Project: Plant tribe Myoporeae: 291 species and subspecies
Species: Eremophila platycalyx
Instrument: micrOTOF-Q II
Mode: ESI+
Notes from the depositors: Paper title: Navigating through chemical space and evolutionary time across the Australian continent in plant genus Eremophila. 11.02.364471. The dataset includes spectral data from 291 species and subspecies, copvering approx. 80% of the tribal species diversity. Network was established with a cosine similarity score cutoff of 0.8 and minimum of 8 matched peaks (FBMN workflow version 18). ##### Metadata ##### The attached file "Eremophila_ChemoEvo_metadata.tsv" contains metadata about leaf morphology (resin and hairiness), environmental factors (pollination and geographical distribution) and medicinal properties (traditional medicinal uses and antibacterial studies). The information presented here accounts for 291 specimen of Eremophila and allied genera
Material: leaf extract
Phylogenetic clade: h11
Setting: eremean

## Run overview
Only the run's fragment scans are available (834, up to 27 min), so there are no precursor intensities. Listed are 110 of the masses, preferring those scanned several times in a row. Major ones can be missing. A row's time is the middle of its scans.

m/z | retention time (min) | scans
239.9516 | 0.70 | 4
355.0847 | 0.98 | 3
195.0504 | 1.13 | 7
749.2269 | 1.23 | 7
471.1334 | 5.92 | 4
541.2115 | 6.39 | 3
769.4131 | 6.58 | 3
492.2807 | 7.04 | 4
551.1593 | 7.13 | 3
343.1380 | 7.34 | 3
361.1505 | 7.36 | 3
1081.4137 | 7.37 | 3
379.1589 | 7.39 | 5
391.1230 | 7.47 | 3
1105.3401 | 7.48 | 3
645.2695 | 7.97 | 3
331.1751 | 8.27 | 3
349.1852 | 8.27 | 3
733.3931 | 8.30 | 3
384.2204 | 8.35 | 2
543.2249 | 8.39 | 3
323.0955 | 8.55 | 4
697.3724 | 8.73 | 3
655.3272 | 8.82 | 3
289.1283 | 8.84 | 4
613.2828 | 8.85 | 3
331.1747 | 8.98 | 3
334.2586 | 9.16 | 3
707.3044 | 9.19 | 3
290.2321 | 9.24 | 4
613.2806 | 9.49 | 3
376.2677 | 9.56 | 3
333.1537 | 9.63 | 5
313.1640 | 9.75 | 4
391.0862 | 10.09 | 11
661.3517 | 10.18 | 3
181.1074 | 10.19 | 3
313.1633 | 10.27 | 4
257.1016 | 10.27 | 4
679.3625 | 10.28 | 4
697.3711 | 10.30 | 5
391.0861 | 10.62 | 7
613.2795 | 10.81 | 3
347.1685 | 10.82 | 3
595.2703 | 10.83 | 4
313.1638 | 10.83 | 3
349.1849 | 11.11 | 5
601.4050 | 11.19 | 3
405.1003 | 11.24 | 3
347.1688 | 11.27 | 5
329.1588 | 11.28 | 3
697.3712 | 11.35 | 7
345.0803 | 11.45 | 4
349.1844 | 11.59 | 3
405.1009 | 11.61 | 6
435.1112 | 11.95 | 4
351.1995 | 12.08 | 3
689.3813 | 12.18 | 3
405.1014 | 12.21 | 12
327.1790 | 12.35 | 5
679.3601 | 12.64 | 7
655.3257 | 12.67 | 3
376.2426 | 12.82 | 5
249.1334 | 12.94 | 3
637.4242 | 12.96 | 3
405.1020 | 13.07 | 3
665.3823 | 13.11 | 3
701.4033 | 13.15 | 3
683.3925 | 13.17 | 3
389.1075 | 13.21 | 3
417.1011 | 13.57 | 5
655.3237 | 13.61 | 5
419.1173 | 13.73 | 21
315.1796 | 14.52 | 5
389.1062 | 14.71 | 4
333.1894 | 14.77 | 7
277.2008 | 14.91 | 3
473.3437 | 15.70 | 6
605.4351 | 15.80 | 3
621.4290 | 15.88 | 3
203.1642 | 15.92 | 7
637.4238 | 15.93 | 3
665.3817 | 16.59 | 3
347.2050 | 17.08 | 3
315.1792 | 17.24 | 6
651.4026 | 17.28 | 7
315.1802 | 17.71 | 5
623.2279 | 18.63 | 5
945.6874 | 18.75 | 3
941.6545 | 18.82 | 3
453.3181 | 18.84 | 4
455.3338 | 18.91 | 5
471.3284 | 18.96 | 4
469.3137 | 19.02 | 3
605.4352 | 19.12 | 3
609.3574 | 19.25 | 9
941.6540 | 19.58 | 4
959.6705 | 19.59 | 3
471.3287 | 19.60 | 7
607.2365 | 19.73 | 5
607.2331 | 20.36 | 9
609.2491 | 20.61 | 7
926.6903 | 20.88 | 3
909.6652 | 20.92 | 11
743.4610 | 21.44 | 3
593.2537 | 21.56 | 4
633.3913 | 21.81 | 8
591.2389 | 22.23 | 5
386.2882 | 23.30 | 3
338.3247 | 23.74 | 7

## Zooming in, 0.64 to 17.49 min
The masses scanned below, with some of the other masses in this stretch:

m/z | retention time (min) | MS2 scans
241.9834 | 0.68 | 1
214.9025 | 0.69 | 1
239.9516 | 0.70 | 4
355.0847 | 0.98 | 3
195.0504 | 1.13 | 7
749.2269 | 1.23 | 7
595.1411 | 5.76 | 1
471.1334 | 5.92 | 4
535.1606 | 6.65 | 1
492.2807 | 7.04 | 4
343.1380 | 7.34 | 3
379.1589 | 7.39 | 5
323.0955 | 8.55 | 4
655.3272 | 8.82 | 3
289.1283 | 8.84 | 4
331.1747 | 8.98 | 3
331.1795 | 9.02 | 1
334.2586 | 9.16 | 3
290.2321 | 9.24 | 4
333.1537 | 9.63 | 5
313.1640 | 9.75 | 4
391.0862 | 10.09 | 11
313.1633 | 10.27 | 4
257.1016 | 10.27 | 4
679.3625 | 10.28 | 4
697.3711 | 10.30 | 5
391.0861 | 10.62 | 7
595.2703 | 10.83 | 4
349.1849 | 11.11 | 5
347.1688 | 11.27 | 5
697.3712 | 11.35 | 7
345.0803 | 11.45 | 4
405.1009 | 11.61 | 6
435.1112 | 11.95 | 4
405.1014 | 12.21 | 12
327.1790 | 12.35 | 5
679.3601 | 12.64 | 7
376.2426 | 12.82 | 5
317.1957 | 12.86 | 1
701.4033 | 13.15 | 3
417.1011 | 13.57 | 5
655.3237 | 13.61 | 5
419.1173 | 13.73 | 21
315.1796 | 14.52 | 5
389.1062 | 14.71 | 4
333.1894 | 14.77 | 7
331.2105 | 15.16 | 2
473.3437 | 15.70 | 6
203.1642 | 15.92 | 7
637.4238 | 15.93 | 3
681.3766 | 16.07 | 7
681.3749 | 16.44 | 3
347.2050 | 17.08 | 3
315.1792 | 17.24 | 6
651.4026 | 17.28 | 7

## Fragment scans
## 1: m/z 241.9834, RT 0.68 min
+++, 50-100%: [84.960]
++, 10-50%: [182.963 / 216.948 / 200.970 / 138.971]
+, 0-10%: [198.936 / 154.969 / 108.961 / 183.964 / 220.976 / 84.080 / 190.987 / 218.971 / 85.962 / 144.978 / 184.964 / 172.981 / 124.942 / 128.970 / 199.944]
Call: Likely inorganic or metal-containing ion.

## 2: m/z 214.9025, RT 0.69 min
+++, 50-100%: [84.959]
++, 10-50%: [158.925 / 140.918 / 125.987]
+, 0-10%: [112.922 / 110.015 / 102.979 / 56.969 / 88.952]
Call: Likely inorganic or metal-containing ion.

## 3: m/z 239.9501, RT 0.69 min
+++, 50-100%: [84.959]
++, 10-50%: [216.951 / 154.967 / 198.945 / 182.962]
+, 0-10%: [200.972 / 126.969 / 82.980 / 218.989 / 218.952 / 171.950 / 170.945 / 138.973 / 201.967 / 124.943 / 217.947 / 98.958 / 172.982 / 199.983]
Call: Likely inorganic or metal-containing ion.

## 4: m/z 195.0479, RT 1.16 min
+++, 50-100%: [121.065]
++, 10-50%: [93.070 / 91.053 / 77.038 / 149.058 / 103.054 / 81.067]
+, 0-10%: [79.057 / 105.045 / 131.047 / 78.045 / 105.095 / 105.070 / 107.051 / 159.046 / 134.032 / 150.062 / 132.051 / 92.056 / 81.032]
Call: Best ion formula, uncertain: C10H11O2S+.
Peak assignments:
  77.038: C6H5+ (C4H6O2S lost)
  91.053: C7H7+ (C3H4O2S lost)
  93.070: C7H9+ (C3H2O2S lost)
  103.054: C8H7+ (C2H4O2S lost)
  105.070: C8H9+ (C2H2O2S lost)
  121.065: C8H9O+ (C2H2OS lost)
  149.058: C9H9O2+ (CH2S lost)

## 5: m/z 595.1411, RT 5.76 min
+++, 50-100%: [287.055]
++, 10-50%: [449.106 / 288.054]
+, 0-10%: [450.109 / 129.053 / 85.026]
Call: C30H27O13+; most likely C30H26O13 as [M+H]+. No structure assigned.
Possible structures for C30H26O13 [M+H]+ (probability):
  Tiliroside, O=C(C=Cc1ccc(O)cc1)OCC1OC(Oc2c(-c3ccc(O)cc3)oc3cc(O)cc(O)c3c2=O)C(O)C(O)C1O, p=10%
  buddlenoid A, O=C(C=Cc1ccc(O)cc1)OCC1OC(Oc2cc(O)c3c(=O)c(O)c(-c4ccc(O)cc4)oc3c2)C(O)C(O)C1O, p=5%
  O=C(C=Cc1ccc(O)cc1)OCC1OC(Oc2cc3c(O)cc(=O)cc-3oc2-c2ccc(O)c(O)c2)C(O)C(O)C1O, p=4%
  7-O-(4-Hydroxycinnamoyl) astragalin, O=C(C=Cc1ccc(O)cc1)Oc1cc(O)c2c(=O)c(OC3OC(CO)C(O)C(O)C3O)c(-c3ccc(O)cc3)oc2c1, p=3%
  not listed, p=78%
Peak assignments:
  287.055: C15H11O6+

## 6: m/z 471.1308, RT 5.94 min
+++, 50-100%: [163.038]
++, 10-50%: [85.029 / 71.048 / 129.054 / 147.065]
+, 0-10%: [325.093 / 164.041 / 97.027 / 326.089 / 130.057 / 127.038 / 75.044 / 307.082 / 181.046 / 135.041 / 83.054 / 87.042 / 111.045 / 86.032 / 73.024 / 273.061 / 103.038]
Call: Likely metal adduct ion.

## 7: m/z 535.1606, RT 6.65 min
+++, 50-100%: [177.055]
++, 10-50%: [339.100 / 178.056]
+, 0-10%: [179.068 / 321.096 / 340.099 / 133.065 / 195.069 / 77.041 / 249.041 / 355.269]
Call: C22H31O15+; most likely C22H30O15 as [M+H]+. No structure assigned.
Possible structures for C22H30O15 [M+H]+ (probability):
  COc1ccc(C=CC(=O)OCC2OC(OCC(O)C(O)C(O)C(O)C(=O)O)C(O)C(O)C2O)cc1O (in silico), p=13%
  not listed, p=87%
Peak assignments:
  177.055: C10H9O3+
  321.096: C16H17O7+

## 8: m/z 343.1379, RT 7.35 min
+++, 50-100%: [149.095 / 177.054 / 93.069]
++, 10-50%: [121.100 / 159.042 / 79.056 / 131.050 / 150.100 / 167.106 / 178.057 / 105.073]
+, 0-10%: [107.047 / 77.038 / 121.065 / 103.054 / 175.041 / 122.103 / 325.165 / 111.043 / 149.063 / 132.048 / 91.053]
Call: Best ion formula, uncertain: C16H23O8+.
Peak assignments:
  77.038: C6H5+
  79.056: C6H7+
  93.069: C7H9+
  103.054: C8H7+
  107.047: C7H7O+
  111.043: C6H7O2+
  121.065: C8H9O+
  121.100: C9H13+
  131.050: C9H7O+
  149.095: C10H13O+ (C6H10O7 lost)
  159.042: C10H7O2+
  167.106: C10H15O2+ (C6H8O6 lost)
  177.054: C10H9O3+ (C6H14O5 lost)

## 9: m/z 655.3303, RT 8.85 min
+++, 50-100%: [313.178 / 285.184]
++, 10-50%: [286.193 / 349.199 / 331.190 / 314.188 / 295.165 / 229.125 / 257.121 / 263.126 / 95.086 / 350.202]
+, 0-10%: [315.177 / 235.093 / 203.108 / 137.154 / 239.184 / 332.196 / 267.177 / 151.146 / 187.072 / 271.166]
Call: Best ion formula, uncertain: C33H51O13+.
Peak assignments:
  95.086: C7H11+
  203.108: C13H15O2+
  229.125: C15H17O2+
  257.121: C9H21O8+
  263.126: C15H19O4+
  267.177: C12H27O6+
  271.166: C18H23O2+
  285.184: C19H25O2+
  313.178: C20H25O3+
  331.190: C20H27O4+
  349.199: C20H29O5+

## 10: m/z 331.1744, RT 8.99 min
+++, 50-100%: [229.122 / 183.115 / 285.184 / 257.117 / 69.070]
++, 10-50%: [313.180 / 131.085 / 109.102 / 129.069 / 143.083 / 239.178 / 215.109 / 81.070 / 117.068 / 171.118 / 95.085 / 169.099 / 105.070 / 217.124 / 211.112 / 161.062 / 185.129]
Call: Best ion formula, uncertain: C16H27O7+. This spectrum alone may not be enough to confirm it.
Peak assignments:
  69.070: C5H9+
  81.070: C6H9+
  95.085: C7H11+
  105.070: C8H9+
  109.102: C8H13+
  117.068: C9H9+
  129.069: C10H9+
  131.085: C10H11+
  169.099: C13H13+
  171.118: C13H15+
  183.115: C14H15+
  211.112: C15H15O+
  215.109: C14H15O2+
  217.124: C14H17O2+
  229.122: C15H17O2+

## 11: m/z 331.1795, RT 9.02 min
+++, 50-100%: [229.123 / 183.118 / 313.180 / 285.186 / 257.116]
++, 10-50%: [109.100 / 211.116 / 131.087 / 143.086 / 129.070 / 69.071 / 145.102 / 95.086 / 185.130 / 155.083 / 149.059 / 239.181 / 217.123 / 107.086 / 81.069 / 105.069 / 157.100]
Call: Reads as calcium adduct ion (CaC18H29NO2+).

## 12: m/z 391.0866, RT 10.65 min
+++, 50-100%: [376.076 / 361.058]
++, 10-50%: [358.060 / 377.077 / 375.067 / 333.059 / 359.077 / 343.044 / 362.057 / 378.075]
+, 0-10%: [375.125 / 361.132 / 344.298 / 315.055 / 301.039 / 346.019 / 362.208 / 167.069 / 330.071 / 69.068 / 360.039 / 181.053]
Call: Likely metal adduct ion.

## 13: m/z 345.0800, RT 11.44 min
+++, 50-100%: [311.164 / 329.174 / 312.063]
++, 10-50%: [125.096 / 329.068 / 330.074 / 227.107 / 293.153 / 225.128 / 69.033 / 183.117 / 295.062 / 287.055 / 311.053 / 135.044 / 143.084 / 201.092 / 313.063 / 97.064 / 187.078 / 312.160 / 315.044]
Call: Likely metal adduct ion.

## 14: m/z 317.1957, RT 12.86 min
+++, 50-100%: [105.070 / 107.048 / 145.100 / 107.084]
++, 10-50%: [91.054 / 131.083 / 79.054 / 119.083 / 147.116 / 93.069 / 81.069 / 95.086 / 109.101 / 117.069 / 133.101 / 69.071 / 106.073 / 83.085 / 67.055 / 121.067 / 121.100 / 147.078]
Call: Best ion formula, uncertain: C16H29O6+.
Peak assignments:
  67.055: C5H7+
  69.071: C5H9+
  79.054: C6H7+
  81.069: C6H9+
  83.085: C6H11+
  91.054: C7H7+
  93.069: C7H9+
  95.086: C7H11+
  105.070: C8H9+
  107.048: C7H7O+
  107.084: C8H11+
  109.101: C8H13+
  117.069: C9H9+
  121.067: C8H9O+
  121.100: C9H13+ (C7H16O6 lost)
  133.101: C10H13+
  145.100: C11H13+
  147.116: C11H15+

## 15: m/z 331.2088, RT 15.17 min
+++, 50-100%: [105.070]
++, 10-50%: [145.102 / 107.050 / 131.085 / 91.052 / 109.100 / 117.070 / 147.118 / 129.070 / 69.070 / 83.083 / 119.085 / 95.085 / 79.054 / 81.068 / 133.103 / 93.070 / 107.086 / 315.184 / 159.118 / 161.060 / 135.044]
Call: Best ion formula, uncertain: C17H31O6+. This spectrum alone may not be enough to confirm it.
Peak assignments:
  69.070: C5H9+
  79.054: C6H7+
  81.068: C6H9+
  91.052: C7H7+
  93.070: C7H9+
  95.085: C7H11+
  105.070: C8H9+
  107.050: C7H7O+
  107.086: C8H11+
  109.100: C8H13+
  117.070: C9H9+
  119.085: C9H11+
  129.070: C10H9+
  131.085: C10H11+
  135.044: C8H7O2+
  145.102: C11H13+
  147.118: C11H15+
  159.118: C12H15+
  161.060: C10H9O2+

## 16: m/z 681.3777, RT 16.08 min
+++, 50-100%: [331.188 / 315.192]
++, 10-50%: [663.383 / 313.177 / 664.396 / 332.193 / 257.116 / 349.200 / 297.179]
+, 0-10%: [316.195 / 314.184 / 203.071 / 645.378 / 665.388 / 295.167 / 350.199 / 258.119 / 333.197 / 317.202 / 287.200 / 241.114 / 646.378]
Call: Best ion formula, uncertain: C36H57O12+. A better scan would help confirm this.
Peak assignments:
  203.071: C12H11O3+
  257.116: C16H17O3+
  313.177: C20H25O3+
  315.192: C20H27O3+
  331.188: C20H27O4+
  349.200: C20H29O5+

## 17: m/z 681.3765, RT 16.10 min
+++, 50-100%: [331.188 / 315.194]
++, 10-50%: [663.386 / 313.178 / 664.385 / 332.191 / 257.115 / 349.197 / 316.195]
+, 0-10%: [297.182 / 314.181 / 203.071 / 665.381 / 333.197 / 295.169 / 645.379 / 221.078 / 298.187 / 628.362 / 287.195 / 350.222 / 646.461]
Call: Best ion formula, uncertain: C36H57O12+. A better scan would help confirm this.
Peak assignments:
  203.071: C12H11O3+
  257.115: C16H17O3+
  297.182: C20H25O2+
  313.178: C20H25O3+
  315.194: C20H27O3+
  331.188: C20H27O4+

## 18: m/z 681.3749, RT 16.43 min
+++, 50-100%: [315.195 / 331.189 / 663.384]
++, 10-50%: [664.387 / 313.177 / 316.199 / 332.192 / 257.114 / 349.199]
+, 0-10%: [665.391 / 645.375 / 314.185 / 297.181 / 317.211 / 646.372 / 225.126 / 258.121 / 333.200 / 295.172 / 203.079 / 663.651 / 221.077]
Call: Best ion formula, uncertain: C36H57O12+. A better scan would help confirm this.
Peak assignments:
  257.114: C16H17O3+
  297.181: C20H25O2+
  313.177: C20H25O3+
  315.195: C20H27O3+
  317.211: C20H29O3+
  331.189: C20H27O4+
  349.199: C20H29O5+

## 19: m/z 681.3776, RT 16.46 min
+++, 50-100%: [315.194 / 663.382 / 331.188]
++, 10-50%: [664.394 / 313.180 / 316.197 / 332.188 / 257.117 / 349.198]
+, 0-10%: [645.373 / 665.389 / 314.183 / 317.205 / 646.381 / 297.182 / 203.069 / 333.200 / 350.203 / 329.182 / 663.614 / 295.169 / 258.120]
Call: Best ion formula, uncertain: C36H57O12+. A better scan would help confirm this.
Peak assignments:
  257.117: C16H17O3+
  313.180: C20H25O3+
  315.194: C20H27O3+
  331.188: C20H27O4+

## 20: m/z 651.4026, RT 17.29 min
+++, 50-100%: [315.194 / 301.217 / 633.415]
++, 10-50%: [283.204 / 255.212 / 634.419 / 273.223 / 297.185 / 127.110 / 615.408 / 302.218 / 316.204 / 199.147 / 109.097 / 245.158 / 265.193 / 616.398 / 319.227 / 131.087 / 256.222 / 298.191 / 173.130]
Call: Tentatively the lipid PA 33:5;O (C36H61O9P, [M+H-H2O]+).
Peak assignments:
  131.087: C10H11+
  199.147: C15H19+
  255.212: C19H27+
  273.223: C19H29O+
  301.217: C20H29O2+
  319.227: C20H31O3+

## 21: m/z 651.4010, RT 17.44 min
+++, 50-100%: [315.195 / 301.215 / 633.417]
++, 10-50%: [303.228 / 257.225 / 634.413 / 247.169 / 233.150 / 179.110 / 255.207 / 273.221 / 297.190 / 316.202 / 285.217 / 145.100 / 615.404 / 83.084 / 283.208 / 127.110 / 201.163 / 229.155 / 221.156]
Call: Best ion formula, uncertain: C36H59O10+. This spectrum alone may not be enough to confirm it.
Peak assignments:
  83.084: C6H11+
  127.110: C8H15O+
  145.100: C11H13+
  201.163: C15H21+
  247.169: C16H23O2+
  255.207: C19H27+
  257.225: C19H29+
  273.221: C19H29O+
  283.208: C20H27O+
  297.190: C13H29O7+
  301.215: C20H29O2+
  303.228: C20H31O2+
  315.195: C20H27O3+

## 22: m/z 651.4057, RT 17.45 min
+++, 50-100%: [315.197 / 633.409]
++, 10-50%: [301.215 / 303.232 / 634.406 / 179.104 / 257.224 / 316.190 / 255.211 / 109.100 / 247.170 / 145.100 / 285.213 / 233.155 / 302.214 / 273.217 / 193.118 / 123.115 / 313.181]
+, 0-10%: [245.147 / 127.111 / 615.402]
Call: Best ion formula, uncertain: C36H59O10+. This spectrum alone may not be enough to confirm it.
Peak assignments:
  109.100: C8H13+
  123.115: C9H15+
  127.111: C8H15O+
  145.100: C11H13+
  233.155: C15H21O2+
  247.170: C16H23O2+
  255.211: C19H27+
  257.224: C19H29+
  301.215: C20H29O2+
  303.232: C20H31O2+
  313.181: C20H25O3+
  315.197: C20H27O3+

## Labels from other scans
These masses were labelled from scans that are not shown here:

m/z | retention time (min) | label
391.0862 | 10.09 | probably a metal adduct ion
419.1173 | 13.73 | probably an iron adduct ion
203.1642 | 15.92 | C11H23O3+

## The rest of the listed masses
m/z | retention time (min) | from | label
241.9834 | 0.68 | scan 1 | probably an inorganic or metal-containing ion
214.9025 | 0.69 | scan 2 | probably an inorganic or metal-containing ion
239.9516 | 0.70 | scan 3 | probably an inorganic or metal-containing ion
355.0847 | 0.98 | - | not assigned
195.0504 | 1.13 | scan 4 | tentatively C10H11O2S+
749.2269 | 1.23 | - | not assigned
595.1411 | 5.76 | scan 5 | probably C30H26O13 [M+H]+
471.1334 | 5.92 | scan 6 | probably a metal adduct ion
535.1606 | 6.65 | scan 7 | probably C22H30O15 [M+H]+
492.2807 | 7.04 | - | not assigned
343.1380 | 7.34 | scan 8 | tentatively C16H23O8+
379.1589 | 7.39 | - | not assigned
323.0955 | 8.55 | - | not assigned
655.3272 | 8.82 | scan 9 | tentatively C33H51O13+
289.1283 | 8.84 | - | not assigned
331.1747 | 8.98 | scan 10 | tentatively C16H27O7+
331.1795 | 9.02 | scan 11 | probably a calcium adduct ion
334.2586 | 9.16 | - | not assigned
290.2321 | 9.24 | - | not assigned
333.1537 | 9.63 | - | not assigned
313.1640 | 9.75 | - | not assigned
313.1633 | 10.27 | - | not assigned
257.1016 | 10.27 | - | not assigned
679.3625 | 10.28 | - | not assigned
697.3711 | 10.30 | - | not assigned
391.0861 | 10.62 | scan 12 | probably a metal adduct ion
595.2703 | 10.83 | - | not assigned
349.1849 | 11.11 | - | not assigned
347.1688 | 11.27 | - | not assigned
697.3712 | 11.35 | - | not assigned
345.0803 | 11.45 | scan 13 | probably a metal adduct ion
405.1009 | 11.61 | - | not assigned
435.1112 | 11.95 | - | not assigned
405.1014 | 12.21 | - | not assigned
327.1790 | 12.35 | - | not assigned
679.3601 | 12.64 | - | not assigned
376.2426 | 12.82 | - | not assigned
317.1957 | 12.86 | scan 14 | tentatively C16H29O6+
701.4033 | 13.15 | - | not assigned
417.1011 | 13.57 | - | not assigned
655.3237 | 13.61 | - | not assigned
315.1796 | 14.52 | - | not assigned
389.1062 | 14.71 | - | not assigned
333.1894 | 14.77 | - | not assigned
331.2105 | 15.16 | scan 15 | tentatively C17H31O6+
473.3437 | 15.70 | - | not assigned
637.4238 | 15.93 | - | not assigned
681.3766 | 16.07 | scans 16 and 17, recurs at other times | tentatively C36H57O12+ (perhaps background, or a peak's tail)
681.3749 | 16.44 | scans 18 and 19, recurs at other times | tentatively C36H57O12+ (perhaps background, or a peak's tail)
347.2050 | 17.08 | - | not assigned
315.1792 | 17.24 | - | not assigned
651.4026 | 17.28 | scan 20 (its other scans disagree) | tentatively PA 33:5;O, C36H61O9P [M+H-H2O]+